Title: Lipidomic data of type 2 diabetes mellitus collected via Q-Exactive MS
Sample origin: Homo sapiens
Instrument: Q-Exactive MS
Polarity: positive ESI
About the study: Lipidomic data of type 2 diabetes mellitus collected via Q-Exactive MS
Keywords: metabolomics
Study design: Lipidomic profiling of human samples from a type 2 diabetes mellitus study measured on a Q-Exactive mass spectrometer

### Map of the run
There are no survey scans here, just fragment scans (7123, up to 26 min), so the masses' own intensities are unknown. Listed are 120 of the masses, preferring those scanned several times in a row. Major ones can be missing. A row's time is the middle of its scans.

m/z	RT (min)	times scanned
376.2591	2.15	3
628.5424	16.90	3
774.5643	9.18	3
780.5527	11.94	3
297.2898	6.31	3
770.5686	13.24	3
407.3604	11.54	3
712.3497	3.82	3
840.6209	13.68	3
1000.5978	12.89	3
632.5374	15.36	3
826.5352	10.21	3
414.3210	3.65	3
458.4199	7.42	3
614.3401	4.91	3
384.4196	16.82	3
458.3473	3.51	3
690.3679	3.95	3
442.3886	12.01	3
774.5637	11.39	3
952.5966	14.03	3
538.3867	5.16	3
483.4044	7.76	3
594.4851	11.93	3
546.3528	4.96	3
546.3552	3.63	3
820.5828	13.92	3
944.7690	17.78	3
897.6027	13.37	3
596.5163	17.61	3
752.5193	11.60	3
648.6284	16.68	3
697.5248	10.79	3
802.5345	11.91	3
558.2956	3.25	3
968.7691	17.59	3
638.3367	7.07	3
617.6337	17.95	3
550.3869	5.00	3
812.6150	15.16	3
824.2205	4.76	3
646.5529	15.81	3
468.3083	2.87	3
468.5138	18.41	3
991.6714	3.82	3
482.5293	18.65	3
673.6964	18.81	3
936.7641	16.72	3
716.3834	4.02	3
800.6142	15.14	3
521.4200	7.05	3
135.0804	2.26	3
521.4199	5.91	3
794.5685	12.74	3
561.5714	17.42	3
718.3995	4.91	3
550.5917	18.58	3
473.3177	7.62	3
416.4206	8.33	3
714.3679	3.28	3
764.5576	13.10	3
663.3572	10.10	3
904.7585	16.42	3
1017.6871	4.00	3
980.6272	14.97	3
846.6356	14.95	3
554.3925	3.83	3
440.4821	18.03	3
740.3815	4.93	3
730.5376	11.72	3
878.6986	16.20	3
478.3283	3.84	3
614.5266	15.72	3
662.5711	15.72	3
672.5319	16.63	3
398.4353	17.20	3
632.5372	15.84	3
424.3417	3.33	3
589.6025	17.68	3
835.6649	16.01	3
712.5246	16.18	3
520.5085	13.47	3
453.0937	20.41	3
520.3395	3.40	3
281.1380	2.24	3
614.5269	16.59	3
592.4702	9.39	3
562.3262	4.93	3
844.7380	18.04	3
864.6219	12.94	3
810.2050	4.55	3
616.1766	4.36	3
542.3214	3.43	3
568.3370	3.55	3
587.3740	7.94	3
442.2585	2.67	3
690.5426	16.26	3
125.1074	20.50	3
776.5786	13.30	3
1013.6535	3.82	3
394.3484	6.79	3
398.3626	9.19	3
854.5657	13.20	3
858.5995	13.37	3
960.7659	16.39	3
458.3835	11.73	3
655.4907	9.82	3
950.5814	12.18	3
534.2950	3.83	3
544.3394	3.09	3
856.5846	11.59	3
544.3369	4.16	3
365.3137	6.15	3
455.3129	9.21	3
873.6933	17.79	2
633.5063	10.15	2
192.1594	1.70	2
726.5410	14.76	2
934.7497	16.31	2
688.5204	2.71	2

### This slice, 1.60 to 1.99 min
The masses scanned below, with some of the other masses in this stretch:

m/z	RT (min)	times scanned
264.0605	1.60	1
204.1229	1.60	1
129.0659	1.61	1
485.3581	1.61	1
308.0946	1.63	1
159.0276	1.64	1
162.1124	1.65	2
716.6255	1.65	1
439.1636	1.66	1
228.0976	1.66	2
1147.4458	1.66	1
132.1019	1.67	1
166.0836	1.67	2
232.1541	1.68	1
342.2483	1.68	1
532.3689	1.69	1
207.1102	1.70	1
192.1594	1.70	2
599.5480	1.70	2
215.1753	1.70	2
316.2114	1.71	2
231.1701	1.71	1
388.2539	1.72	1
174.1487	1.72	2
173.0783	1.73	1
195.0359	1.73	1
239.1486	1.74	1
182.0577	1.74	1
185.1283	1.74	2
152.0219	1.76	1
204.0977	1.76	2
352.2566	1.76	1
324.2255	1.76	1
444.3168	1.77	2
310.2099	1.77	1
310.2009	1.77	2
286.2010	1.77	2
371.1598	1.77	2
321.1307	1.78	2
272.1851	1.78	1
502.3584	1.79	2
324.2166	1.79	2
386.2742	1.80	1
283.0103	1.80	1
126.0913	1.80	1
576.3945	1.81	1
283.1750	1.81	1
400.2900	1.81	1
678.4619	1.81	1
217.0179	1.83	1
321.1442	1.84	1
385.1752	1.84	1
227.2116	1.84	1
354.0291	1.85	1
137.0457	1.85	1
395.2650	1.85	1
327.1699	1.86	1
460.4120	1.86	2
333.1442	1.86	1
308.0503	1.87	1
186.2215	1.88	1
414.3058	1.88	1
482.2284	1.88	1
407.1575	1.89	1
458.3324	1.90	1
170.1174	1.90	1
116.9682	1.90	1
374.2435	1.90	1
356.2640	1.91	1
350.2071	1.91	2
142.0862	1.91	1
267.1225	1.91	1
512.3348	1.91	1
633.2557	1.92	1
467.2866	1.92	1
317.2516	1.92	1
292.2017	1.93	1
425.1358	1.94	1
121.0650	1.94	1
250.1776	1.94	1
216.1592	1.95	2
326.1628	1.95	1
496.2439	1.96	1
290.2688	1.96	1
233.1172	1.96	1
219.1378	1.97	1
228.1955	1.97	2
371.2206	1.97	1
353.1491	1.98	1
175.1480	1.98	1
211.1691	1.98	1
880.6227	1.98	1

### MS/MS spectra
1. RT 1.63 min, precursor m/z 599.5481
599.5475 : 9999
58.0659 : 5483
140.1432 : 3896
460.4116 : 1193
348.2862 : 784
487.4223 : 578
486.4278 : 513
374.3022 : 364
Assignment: Ion formula probably C35H67N8+.
Ranked candidates for C35H66N8 [M+H]+: CC(C)(C)CC(C)(C)Nc1nc2nc(n1)N(C1CC(C)(C)NC(C)(C)C1)CCCCCCN2C1CC(C)(C)NC(C)(C)C1 0.16 | Cc1nc(NC2CCCCC2)nc(N(CCCCCCN(C)C2CC(C)(C)NC(C)(C)C2)C2CC(C)(C)NC(C)(C)C2)n1 0.10 | not listed 0.74
Peaks: 599.5475: C35H67N8+ (precursor) | 486.4278: C28H52N7+ | 140.1432: C9H18N+ | 58.0659: C3H8N+

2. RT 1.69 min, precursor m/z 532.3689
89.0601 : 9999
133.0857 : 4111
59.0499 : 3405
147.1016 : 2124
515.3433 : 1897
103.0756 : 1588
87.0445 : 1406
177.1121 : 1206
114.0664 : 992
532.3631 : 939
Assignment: Likely formula C24H50O11 ([M+NH4]+, ion C24H54NO11+). Class: Organooxygen compounds.
Ranked candidates for C24H50O11 [M+NH4]+: COCCOCCOCCOCCOCCOCCOCCOCCOCCOCCOC(C)C 0.17 | not listed 0.83
Peaks: 515.3433: C24H51O11+ | 177.1121: C8H17O4+ | 147.1016: C7H15O3+ | 133.0857: C6H13O3+ | 103.0756: C5H11O2+ | 89.0601: C4H9O2+ | 87.0445: C4H7O2+ | 59.0499: C3H7O+

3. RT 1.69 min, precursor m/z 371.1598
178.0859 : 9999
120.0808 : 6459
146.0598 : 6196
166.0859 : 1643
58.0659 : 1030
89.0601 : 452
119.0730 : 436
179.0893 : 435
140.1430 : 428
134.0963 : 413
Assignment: [M+H]+ of C20H22N2O5; probably COC(=O)NC(Cc1ccccc1)C(=O)NC(Cc1ccccc1)C(=O)O or a near isomer. Class: Carboxylic acids and derivatives.
Peaks: 178.0859: C10H12NO2+ | 166.0859: C9H12NO2+ | 146.0598: C9H8NO+ | 134.0963: C9H12N+ | 120.0808: C8H10N+ | 58.0659: C3H8N+

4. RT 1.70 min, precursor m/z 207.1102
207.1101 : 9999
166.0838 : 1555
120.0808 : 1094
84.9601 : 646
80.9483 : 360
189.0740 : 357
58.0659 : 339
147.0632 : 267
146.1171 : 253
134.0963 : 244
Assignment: Likely formula C9H16N2O2 ([M+Na]+, ion C9H16N2NaO2+). Another ion of the same compound would help confirm this.
Peaks: 207.1101: C9H16N2NaO2+ (precursor) | 166.0838: C7H13NNaO2+ | 134.0963: C9H12N+ | 120.0808: C8H10N+ | 58.0659: C3H8N+

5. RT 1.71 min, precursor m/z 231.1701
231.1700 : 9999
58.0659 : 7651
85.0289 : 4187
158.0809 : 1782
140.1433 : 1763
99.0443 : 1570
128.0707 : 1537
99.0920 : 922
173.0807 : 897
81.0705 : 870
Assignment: Ion formula probably C11H23N2O3+.
Peaks: 231.1700: C11H23N2O3+ (precursor) | 158.0809: C7H12NO3+ | 140.1433: C9H18N+ | 128.0707: C6H10NO2+ | 99.0920: C5H11N2+ | 99.0443: C5H7O2+ | 85.0289: C4H5O2+ | 81.0705: C6H9+ | 58.0659: C3H8N+

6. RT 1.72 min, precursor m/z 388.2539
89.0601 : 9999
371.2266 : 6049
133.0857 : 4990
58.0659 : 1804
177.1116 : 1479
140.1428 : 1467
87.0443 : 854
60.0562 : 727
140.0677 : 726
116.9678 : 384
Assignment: [M+NH4]+ of C16H34O9, probably Octaethylene glycol, OCCOCCOCCOCCOCCOCCOCCOCCO. Class: Organooxygen compounds.
Ranked candidates for C16H34O9 [M+NH4]+: Octaethylene glycol, OCCOCCOCCOCCOCCOCCOCCOCCO 0.88 | not listed 0.12
Peaks: 177.1116: C8H17O4+ (piece *CCOCCOCCOCCO) | 133.0857: C6H13O3+ (piece *CCOCCOCCO) | 89.0601: C4H9O2+ (piece *CCOCCO) | 87.0443: C4H7O2+

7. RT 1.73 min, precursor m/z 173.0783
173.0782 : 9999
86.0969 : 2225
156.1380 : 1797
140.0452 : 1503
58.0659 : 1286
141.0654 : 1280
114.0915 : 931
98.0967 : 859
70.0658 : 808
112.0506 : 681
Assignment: By mass alone: 112.0506 C4H6N3O+. No formula scored well. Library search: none.

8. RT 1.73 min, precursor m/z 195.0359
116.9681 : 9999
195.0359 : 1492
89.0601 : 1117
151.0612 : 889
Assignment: Likely inorganic or metal-containing ion.

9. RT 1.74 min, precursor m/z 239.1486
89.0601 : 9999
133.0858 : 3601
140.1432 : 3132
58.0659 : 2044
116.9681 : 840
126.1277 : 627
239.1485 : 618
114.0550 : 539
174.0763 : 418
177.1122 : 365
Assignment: Tentatively pentaethylene glycol, OCCOCCOCCOCCOCCO (C10H22O6, [M+H]+).
Ranked candidates for C10H22O6 [M+H]+: pentaethylene glycol, OCCOCCOCCOCCOCCO 0.61 | not listed 0.39
Peaks: 239.1485: C10H23O6+ (precursor) | 133.0858: C6H13O3+ | 89.0601: C4H9O2+

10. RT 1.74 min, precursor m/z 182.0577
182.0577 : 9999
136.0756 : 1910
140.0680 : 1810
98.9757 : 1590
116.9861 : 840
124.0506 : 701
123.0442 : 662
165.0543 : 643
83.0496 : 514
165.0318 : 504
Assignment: Ion formula probably C10H9NNaO+. Another ion of the same compound would help confirm this.

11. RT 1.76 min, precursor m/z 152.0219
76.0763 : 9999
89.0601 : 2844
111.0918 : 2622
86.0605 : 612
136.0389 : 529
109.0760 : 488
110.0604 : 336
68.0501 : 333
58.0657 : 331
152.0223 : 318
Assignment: Ion formula probably C4H7KN3O+. Another ion of the same compound would help confirm this. Much of the strong signal is not assigned to this ion.

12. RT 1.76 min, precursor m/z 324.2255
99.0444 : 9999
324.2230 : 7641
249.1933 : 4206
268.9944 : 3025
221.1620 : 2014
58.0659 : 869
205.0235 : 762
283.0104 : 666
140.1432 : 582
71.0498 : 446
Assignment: Mass differences fit C2H5NO2 to 249.1933. By mass alone: 140.1432 C9H18N+, 99.0444 C5H7O2+. No formula scored well. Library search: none.

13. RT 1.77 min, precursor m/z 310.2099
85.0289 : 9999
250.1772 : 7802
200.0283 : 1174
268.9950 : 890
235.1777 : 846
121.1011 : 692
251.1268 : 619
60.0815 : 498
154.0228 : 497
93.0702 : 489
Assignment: By mass alone: 85.0289 C4H5O2+. Possible markers: 85.0289 (the acylcarnitine marker). No formula scored well. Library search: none.

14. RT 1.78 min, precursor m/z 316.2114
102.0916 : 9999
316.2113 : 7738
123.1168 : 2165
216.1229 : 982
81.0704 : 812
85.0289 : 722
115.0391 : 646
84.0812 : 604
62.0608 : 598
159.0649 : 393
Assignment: Likely formula C16H29NO5 ([M+H]+, ion C16H30NO5+). Class: Fatty Acyls.
Ranked candidates for C16H29NO5 [M+H]+: COC(=O)CCC(=O)OCCN1C(C)(C)CC(O)CC1(C)C 0.11 | CC1(C)CC(OC(=O)CCCC(=O)O)CC(C)(C)N1CCO (in silico) 0.03 | COC(=O)CCC(=O)OC1CC(C)(C)N(CCO)C(C)(C)C1 (in silico) 0.03 | not listed 0.83
Peaks: 316.2113: C16H30NO5+ (precursor) | 216.1229: C10H18NO4+ | 123.1168: C9H15+ | 115.0391: C5H7O3+ | 102.0916: C5H12NO+ | 85.0289: C4H5O2+ | 84.0812: C5H10N+ | 81.0704: C6H9+ | 62.0608: C2H8NO+

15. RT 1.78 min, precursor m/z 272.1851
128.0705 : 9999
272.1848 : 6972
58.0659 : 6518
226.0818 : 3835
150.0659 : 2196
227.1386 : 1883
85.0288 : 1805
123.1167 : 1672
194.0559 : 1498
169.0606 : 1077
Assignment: Likely formula C14H25NO4 ([M+H]+, ion C14H26NO4+). Class: Fatty Acyls.
Ranked candidates for C14H25NO4 [M+H]+: CC1(C)CC(OC(=O)CCCC(=O)O)CC(C)(C)N1 0.44 | COC(=O)CCC(=O)OC1CC(C)(C)NC(C)(C)C1 0.16 | CC(CC(=O)OC1CC(C)(C)NC(C)(C)C1)C(=O)O 0.06 | not listed 0.34
Peaks: 272.1848: C14H26NO4+ (precursor) | 128.0705: C6H10NO2+ | 123.1167: C9H15+ | 85.0288: C4H5O2+ | 58.0659: C3H8N+

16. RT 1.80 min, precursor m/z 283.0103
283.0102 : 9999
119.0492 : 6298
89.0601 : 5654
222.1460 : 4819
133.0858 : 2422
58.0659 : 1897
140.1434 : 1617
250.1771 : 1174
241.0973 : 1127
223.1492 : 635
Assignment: By mass alone: 89.0601 C4H9O2+. Possible markers: 89.0601 (polyethylene glycol unit). No formula scored well. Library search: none.

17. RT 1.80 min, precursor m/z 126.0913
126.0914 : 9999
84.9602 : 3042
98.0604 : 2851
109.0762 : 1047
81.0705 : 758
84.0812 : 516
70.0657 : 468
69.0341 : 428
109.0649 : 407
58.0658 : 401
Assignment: Ion formula C7H12NO+; adduct and structure open. Possibly formed in the source.
Peaks: 126.0914: C7H12NO+ (precursor) | 109.0649: C7H9O+ | 98.0604: C5H8NO+ | 84.0812: C5H10N+ | 81.0705: C6H9+ | 70.0657: C4H8N+ | 69.0341: C4H5O+ | 58.0658: C3H8N+

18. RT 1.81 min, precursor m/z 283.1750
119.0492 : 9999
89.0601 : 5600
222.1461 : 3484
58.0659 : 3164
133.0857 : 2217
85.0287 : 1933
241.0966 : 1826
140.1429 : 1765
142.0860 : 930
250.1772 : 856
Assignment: Tentatively Hexaethylene glycol, OCCOCCOCCOCCOCCOCCO (C12H26O7, [M+H]+). Class: Organooxygen compounds.
Ranked candidates for C12H26O7 [M+H]+: Hexaethylene glycol, OCCOCCOCCOCCOCCOCCO 0.56 | COCC(OC)OCCOCCOC(COC)OC 0.03 | not listed 0.41
Peaks: 133.0857: C6H13O3+ | 119.0492: C8H7O+ | 89.0601: C4H9O2+ | 85.0287: C4H5O2+

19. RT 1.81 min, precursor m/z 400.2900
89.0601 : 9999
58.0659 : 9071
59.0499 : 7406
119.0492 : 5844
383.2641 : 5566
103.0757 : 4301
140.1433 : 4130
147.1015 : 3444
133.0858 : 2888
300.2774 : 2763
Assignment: Ion formula probably C18H42NO8+. Class: Organooxygen compounds.
Peaks: 383.2641: C18H39O8+ | 147.1015: C7H15O3+ | 133.0858: C6H13O3+ | 119.0492: C8H7O+ | 103.0757: C5H11O2+ | 89.0601: C4H9O2+ | 59.0499: C3H7O+

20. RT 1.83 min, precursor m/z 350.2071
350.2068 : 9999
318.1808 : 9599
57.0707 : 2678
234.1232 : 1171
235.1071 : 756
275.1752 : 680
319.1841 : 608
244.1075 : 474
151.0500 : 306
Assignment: Likely formula C18H27N3O4 ([M+H]+, ion C18H28N3O4+).

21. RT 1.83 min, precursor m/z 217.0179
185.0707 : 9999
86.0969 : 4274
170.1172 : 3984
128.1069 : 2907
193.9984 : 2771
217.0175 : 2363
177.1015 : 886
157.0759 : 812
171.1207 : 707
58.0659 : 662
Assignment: No formula scored well. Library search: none.

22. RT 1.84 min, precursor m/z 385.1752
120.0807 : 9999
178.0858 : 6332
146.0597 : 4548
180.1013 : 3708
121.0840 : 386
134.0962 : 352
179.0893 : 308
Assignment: Tentatively COC(=O)NC(Cc1ccccc1)C(=O)NC(Cc1ccccc1)C(=O)OC or a related isomer (C21H24N2O5, [M+H]+). Class: Carboxylic acids and derivatives.
Ranked candidates for C21H24N2O5 [M+H]+: COC(=O)NC(Cc1ccccc1)C(=O)NC(Cc1ccccc1)C(=O)OC 0.33 | COC(=O)C(Cc1ccccc1)NC(=O)NC(Cc1ccccc1)C(=O)OC 0.04 | not listed 0.63
Peaks: 180.1013: C10H14NO2+ | 178.0858: C10H12NO2+ | 146.0597: C9H8NO+ | 120.0807: C8H10N+

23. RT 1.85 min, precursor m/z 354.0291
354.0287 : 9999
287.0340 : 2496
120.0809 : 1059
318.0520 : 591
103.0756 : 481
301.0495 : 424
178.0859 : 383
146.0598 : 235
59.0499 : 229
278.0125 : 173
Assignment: Ion formula probably C16H14Cl2NO4+.

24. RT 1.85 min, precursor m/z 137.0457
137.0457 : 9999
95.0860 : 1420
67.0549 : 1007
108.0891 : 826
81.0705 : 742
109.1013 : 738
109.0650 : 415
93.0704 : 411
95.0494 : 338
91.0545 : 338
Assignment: Likely formula C5H4N4O ([M+H]+, ion C5H5N4O+).

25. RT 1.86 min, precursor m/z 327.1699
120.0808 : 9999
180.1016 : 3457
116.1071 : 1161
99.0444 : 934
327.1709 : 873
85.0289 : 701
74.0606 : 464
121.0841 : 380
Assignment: [M+H]+ of C19H22N2O3; probably COC(=O)C(Cc1ccccc1)NC(=O)C(N)Cc1ccccc1 or a near isomer. Class: Carboxylic acids and derivatives.
Peaks: 327.1709: C19H23N2O3+ (precursor) | 180.1016: C10H14NO2+ | 120.0808: C8H10N+ | 116.1071: C6H14NO+ | 99.0444: C5H7O2+ | 85.0289: C4H5O2+ | 74.0606: C3H8NO+

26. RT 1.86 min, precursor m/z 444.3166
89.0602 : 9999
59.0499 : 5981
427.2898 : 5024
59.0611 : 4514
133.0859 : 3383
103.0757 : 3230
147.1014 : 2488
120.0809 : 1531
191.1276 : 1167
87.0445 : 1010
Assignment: Likely formula C20H42O9 ([M+NH4]+, ion C20H46NO9+). Class: Organooxygen compounds.
Peaks: 427.2898: C20H43O9+ | 191.1276: C9H19O4+ | 147.1014: C7H15O3+ | 133.0859: C6H13O3+ | 103.0757: C5H11O2+ | 89.0602: C4H9O2+ | 87.0445: C4H7O2+ | 59.0499: C3H7O+

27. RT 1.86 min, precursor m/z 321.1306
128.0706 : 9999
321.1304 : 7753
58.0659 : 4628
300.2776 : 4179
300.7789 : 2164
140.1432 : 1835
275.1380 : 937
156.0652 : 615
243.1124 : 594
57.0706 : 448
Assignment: Elutes with scan 18, and together they fit one molecule, C12H26O7, as [M+H]+ there and [M+K]+ here. So this ion is probably C12H26KO7+.

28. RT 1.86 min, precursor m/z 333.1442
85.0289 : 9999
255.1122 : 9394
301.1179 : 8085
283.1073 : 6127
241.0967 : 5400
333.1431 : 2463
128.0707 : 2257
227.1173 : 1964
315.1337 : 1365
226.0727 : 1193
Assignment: Likely formula C17H20N2O5 ([M+H]+, ion C17H21N2O5+).

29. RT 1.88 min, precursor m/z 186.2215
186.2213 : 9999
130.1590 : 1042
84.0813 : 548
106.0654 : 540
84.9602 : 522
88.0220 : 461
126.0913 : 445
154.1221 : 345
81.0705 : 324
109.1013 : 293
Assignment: Ion formula C12H28N+; adduct and structure open.

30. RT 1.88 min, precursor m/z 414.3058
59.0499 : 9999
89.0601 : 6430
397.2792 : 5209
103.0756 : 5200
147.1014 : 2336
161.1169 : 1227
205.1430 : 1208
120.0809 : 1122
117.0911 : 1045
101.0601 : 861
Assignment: Likely formula C19H40O8 ([M+NH4]+, ion C19H44NO8+). Class: Organooxygen compounds.
Ranked candidates for C19H40O8 [M+NH4]+: CCCCOCCOCCOCCOCCOCCOCCOCCOC 0.23 | not listed 0.77
Peaks: 397.2792: C19H41O8+ | 205.1430: C10H21O4+ | 161.1169: C8H17O3+ | 147.1014: C7H15O3+ | 117.0911: C6H13O2+ | 103.0756: C5H11O2+ | 101.0601: C5H9O2+ | 89.0601: C4H9O2+ | 59.0499: C3H7O+

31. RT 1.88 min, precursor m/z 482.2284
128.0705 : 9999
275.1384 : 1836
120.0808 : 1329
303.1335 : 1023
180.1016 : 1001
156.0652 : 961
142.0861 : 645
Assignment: Likely formula C26H31N3O6 ([M+H]+, ion C26H32N3O6+). Class: Carboxylic acids and derivatives.
Peaks: 180.1016: C10H14NO2+ | 156.0652: C7H10NO3+ | 142.0861: C7H12NO2+ | 128.0705: C6H10NO2+ | 120.0808: C8H10N+

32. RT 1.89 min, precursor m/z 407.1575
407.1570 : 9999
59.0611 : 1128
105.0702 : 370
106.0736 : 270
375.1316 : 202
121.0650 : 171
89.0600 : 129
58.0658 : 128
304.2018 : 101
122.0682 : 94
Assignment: Elutes with scan 22, and together they fit one molecule, C21H24N2O5, as [M+H]+ there and [M+Na]+ here. Tentatively COC(=O)NC(Cc1ccccc1)C(=O)NC(Cc1ccccc1)C(=O)OC or a related isomer (C21H24N2O5, [M+Na]+). Class: Carboxylic acids and derivatives. Another ion of the same compound would help confirm this.
Peaks: 407.1570: C21H24N2NaO5+ (precursor) | 375.1316: C20H20N2NaO4+ | 121.0650: C8H9O+ | 105.0702: C8H9+ | 59.0611: C2H7N2+ | 58.0658: C3H8N+

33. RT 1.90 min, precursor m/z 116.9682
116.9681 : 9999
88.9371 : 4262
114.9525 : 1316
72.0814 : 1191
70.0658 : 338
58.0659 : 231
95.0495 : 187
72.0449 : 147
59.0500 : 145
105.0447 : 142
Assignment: Likely inorganic or metal-containing ion.

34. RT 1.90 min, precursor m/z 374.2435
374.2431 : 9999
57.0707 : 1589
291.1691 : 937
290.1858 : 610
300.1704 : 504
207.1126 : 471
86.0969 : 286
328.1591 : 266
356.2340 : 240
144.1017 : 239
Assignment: Mass differences fit H2O to 356.2340. By mass alone: 86.0969 C5H12N+. Possible markers: 86.0969 (leucine or isoleucine immonium). No formula scored well. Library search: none.

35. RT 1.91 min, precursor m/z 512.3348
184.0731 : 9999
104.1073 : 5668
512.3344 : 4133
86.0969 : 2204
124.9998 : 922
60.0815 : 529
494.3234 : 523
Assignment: A weak lead: LPC 16:0;O, C24H50NO8P, [M+H]+.
Peaks: 512.3344: C24H51NO8P+ (precursor) | 184.0731: C5H15NO4P+ | 124.9998: C2H6O4P+ | 104.1073: C5H14NO+ | 86.0969: C5H12N+ | 60.0815: C3H10N+

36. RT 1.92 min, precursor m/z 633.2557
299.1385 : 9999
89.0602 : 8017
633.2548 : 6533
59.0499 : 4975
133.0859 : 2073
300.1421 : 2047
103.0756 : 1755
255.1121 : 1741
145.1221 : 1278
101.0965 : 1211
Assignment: Ion formula probably C33H37N4O9+. This spectrum alone may not be enough to confirm it.
Peaks: 633.2548: C33H37N4O9+ (precursor) | 145.1221: C8H17O2+ | 103.0756: C5H11O2+ | 101.0965: C6H13O+ | 59.0499: C3H7O+

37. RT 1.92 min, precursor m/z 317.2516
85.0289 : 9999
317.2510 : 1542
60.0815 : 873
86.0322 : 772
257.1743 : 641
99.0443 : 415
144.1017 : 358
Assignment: Ion formula probably C17H34NO4+. The selected precursor is its M+1 isotope peak.

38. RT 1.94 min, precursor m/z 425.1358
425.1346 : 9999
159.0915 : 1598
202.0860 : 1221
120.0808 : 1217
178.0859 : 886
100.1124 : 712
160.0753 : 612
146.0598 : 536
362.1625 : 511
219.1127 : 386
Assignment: By mass alone: 120.0808 C8H10N+, 100.1124 C6H14N+. Possible markers: 120.0808 (phenylalanine immonium). No formula scored well. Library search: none.

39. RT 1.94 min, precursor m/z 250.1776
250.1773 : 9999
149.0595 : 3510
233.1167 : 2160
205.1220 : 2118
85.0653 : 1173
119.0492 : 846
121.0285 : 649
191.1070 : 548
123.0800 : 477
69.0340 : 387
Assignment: Ion formula C13H25NNaO2+; adduct and structure open. Another ion of the same compound would help confirm this.

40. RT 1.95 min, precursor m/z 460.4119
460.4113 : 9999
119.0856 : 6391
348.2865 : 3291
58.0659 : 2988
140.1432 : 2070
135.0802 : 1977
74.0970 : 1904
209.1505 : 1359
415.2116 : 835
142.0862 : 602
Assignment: By mass alone: 142.0862 C7H12NO2+, 119.0856 C9H11+, 74.0970 C4H12N+. No formula scored well. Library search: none.

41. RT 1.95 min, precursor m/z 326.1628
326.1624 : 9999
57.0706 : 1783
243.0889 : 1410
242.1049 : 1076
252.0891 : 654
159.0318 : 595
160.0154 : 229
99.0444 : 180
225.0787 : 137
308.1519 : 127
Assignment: Likely formula C17H19N5O2 ([M+H]+, ion C17H20N5O2+).
Peaks: 326.1624: C17H20N5O2+ (precursor) | 308.1519: C17H18N5O+ | 252.0891: C13H10N5O+ | 243.0889: C12H11N4O2+ | 242.1049: C12H12N5O+ | 159.0318: C9H5NO2+• | 99.0444: C5H7O2+ | 57.0706: C4H9+

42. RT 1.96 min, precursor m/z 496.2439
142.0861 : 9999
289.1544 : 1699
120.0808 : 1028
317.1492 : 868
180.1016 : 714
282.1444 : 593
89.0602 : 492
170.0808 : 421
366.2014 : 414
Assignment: By mass alone: 142.0861 C7H12NO2+, 120.0808 C8H10N+. No formula scored well. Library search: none.

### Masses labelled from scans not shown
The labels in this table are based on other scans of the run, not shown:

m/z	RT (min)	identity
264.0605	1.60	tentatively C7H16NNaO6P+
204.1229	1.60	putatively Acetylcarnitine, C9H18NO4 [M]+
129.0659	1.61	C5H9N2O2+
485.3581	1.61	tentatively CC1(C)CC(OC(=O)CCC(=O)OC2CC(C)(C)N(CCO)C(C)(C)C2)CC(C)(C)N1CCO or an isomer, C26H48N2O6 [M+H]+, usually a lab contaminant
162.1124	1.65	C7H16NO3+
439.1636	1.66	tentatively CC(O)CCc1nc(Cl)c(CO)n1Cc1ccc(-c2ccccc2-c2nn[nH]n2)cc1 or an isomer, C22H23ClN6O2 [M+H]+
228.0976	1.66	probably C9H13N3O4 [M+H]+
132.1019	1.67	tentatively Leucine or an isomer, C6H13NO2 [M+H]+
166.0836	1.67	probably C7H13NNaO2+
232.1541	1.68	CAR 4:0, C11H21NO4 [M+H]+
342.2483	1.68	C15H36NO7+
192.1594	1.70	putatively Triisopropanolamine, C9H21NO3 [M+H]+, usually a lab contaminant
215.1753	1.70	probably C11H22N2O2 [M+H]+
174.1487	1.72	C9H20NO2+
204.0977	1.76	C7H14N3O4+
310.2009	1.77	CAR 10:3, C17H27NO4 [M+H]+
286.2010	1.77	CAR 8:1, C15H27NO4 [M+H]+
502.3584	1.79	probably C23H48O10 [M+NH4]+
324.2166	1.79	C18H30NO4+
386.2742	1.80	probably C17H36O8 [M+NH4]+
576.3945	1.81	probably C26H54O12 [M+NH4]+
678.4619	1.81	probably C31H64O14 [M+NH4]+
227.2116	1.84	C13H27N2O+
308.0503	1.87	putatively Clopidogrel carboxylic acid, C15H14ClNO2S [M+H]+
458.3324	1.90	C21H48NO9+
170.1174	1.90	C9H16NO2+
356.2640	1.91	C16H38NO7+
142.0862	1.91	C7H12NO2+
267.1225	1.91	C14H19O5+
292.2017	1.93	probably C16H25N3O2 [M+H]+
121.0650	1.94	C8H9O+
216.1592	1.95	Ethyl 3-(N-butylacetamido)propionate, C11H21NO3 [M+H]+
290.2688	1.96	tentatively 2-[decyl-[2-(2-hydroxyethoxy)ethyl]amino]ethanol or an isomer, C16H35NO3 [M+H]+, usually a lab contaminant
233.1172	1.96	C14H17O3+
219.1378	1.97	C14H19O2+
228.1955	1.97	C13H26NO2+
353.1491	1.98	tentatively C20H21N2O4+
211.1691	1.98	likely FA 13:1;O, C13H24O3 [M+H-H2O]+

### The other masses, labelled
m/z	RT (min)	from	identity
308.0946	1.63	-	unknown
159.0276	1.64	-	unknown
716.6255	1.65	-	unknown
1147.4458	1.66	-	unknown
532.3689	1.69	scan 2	probably C24H50O11 [M+NH4]+
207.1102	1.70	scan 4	probably C9H16N2O2 [M+Na]+
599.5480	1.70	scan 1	tentatively C35H67N8+
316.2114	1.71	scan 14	probably C16H29NO5 [M+H]+
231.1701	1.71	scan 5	tentatively C11H23N2O3+
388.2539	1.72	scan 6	likely Octaethylene glycol, C16H34O9 [M+NH4]+, usually a lab contaminant
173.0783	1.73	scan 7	unknown
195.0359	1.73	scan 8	probably an inorganic or metal-containing ion
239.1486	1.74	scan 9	tentatively pentaethylene glycol, C10H22O6 [M+H]+, usually a lab contaminant
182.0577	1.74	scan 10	tentatively C10H9NNaO+
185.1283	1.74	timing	probably [M+H]+ of the molecule that gives 207.1102 (C9H16N2O2)
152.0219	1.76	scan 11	tentatively C4H7KN3O+ (the spectrum may be mixed)
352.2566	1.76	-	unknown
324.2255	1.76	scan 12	unknown
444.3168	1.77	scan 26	probably C20H42O9 [M+NH4]+
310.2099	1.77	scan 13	unknown
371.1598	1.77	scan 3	likely COC(=O)NC(Cc1ccccc1)C(=O)NC(Cc1ccccc1)C(=O)O or an isomer, C20H22N2O5 [M+H]+
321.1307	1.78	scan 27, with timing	probably [M+K]+ of the molecule that gives 283.1750 (tentatively Hexaethylene glycol), usually a lab contaminant
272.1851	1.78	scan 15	probably C14H25NO4 [M+H]+
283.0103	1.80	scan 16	unknown
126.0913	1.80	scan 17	C7H12NO+
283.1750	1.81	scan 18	tentatively Hexaethylene glycol, C12H26O7 [M+H]+, usually a lab contaminant
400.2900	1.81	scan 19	tentatively C18H42NO8+
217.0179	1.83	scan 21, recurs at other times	unknown (perhaps background, or a peak's tail)
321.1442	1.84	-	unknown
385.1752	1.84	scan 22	tentatively COC(=O)NC(Cc1ccccc1)C(=O)NC(Cc1ccccc1)C(=O)OC or an isomer, C21H24N2O5 [M+H]+
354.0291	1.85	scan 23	tentatively C16H14Cl2NO4+
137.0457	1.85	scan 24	probably C5H4N4O [M+H]+
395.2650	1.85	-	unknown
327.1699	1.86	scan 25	likely COC(=O)C(Cc1ccccc1)NC(=O)C(N)Cc1ccccc1 or an isomer, C19H22N2O3 [M+H]+
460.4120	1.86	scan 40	unknown
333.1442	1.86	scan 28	probably C17H20N2O5 [M+H]+
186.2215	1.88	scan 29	probably C12H28N+
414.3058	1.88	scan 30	probably C19H40O8 [M+NH4]+
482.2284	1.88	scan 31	probably C26H31N3O6 [M+H]+
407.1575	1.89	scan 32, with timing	probably [M+Na]+ of the molecule that gives 385.1752 (C21H24N2O5)
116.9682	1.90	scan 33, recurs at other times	probably an inorganic or metal-containing ion (perhaps background, or a peak's tail)
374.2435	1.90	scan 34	unknown
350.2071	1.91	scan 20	probably C18H27N3O4 [M+H]+
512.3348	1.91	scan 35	tentatively LPC 16:0;O, C24H50NO8P [M+H]+
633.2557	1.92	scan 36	tentatively C33H37N4O9+
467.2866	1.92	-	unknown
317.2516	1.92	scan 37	perhaps an isotope peak of C17H34NO4+
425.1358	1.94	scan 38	unknown
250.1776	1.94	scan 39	probably C13H25NNaO2+
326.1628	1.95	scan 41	probably C17H19N5O2 [M+H]+
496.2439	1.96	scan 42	unknown
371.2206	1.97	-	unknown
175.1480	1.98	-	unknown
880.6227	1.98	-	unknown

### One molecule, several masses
- At 1.70 min, 2 masses probably come from one molecule, C9H16N2O2: 207.1102 [M+Na]+ and 185.1283 [M+H]+.
- At 1.81 min, 2 masses probably come from one molecule, tentatively Hexaethylene glycol (C12H26O7), usually a lab contaminant: 283.1750 [M+H]+ and 321.1307 [M+K]+.
- At 1.84 min, 2 masses probably come from one molecule, tentatively COC(=O)NC(Cc1ccccc1)C(=O)NC(Cc1ccccc1)C(=O)OC or an isomer (C21H24N2O5): 385.1752 [M+H]+ and 407.1575 [M+Na]+.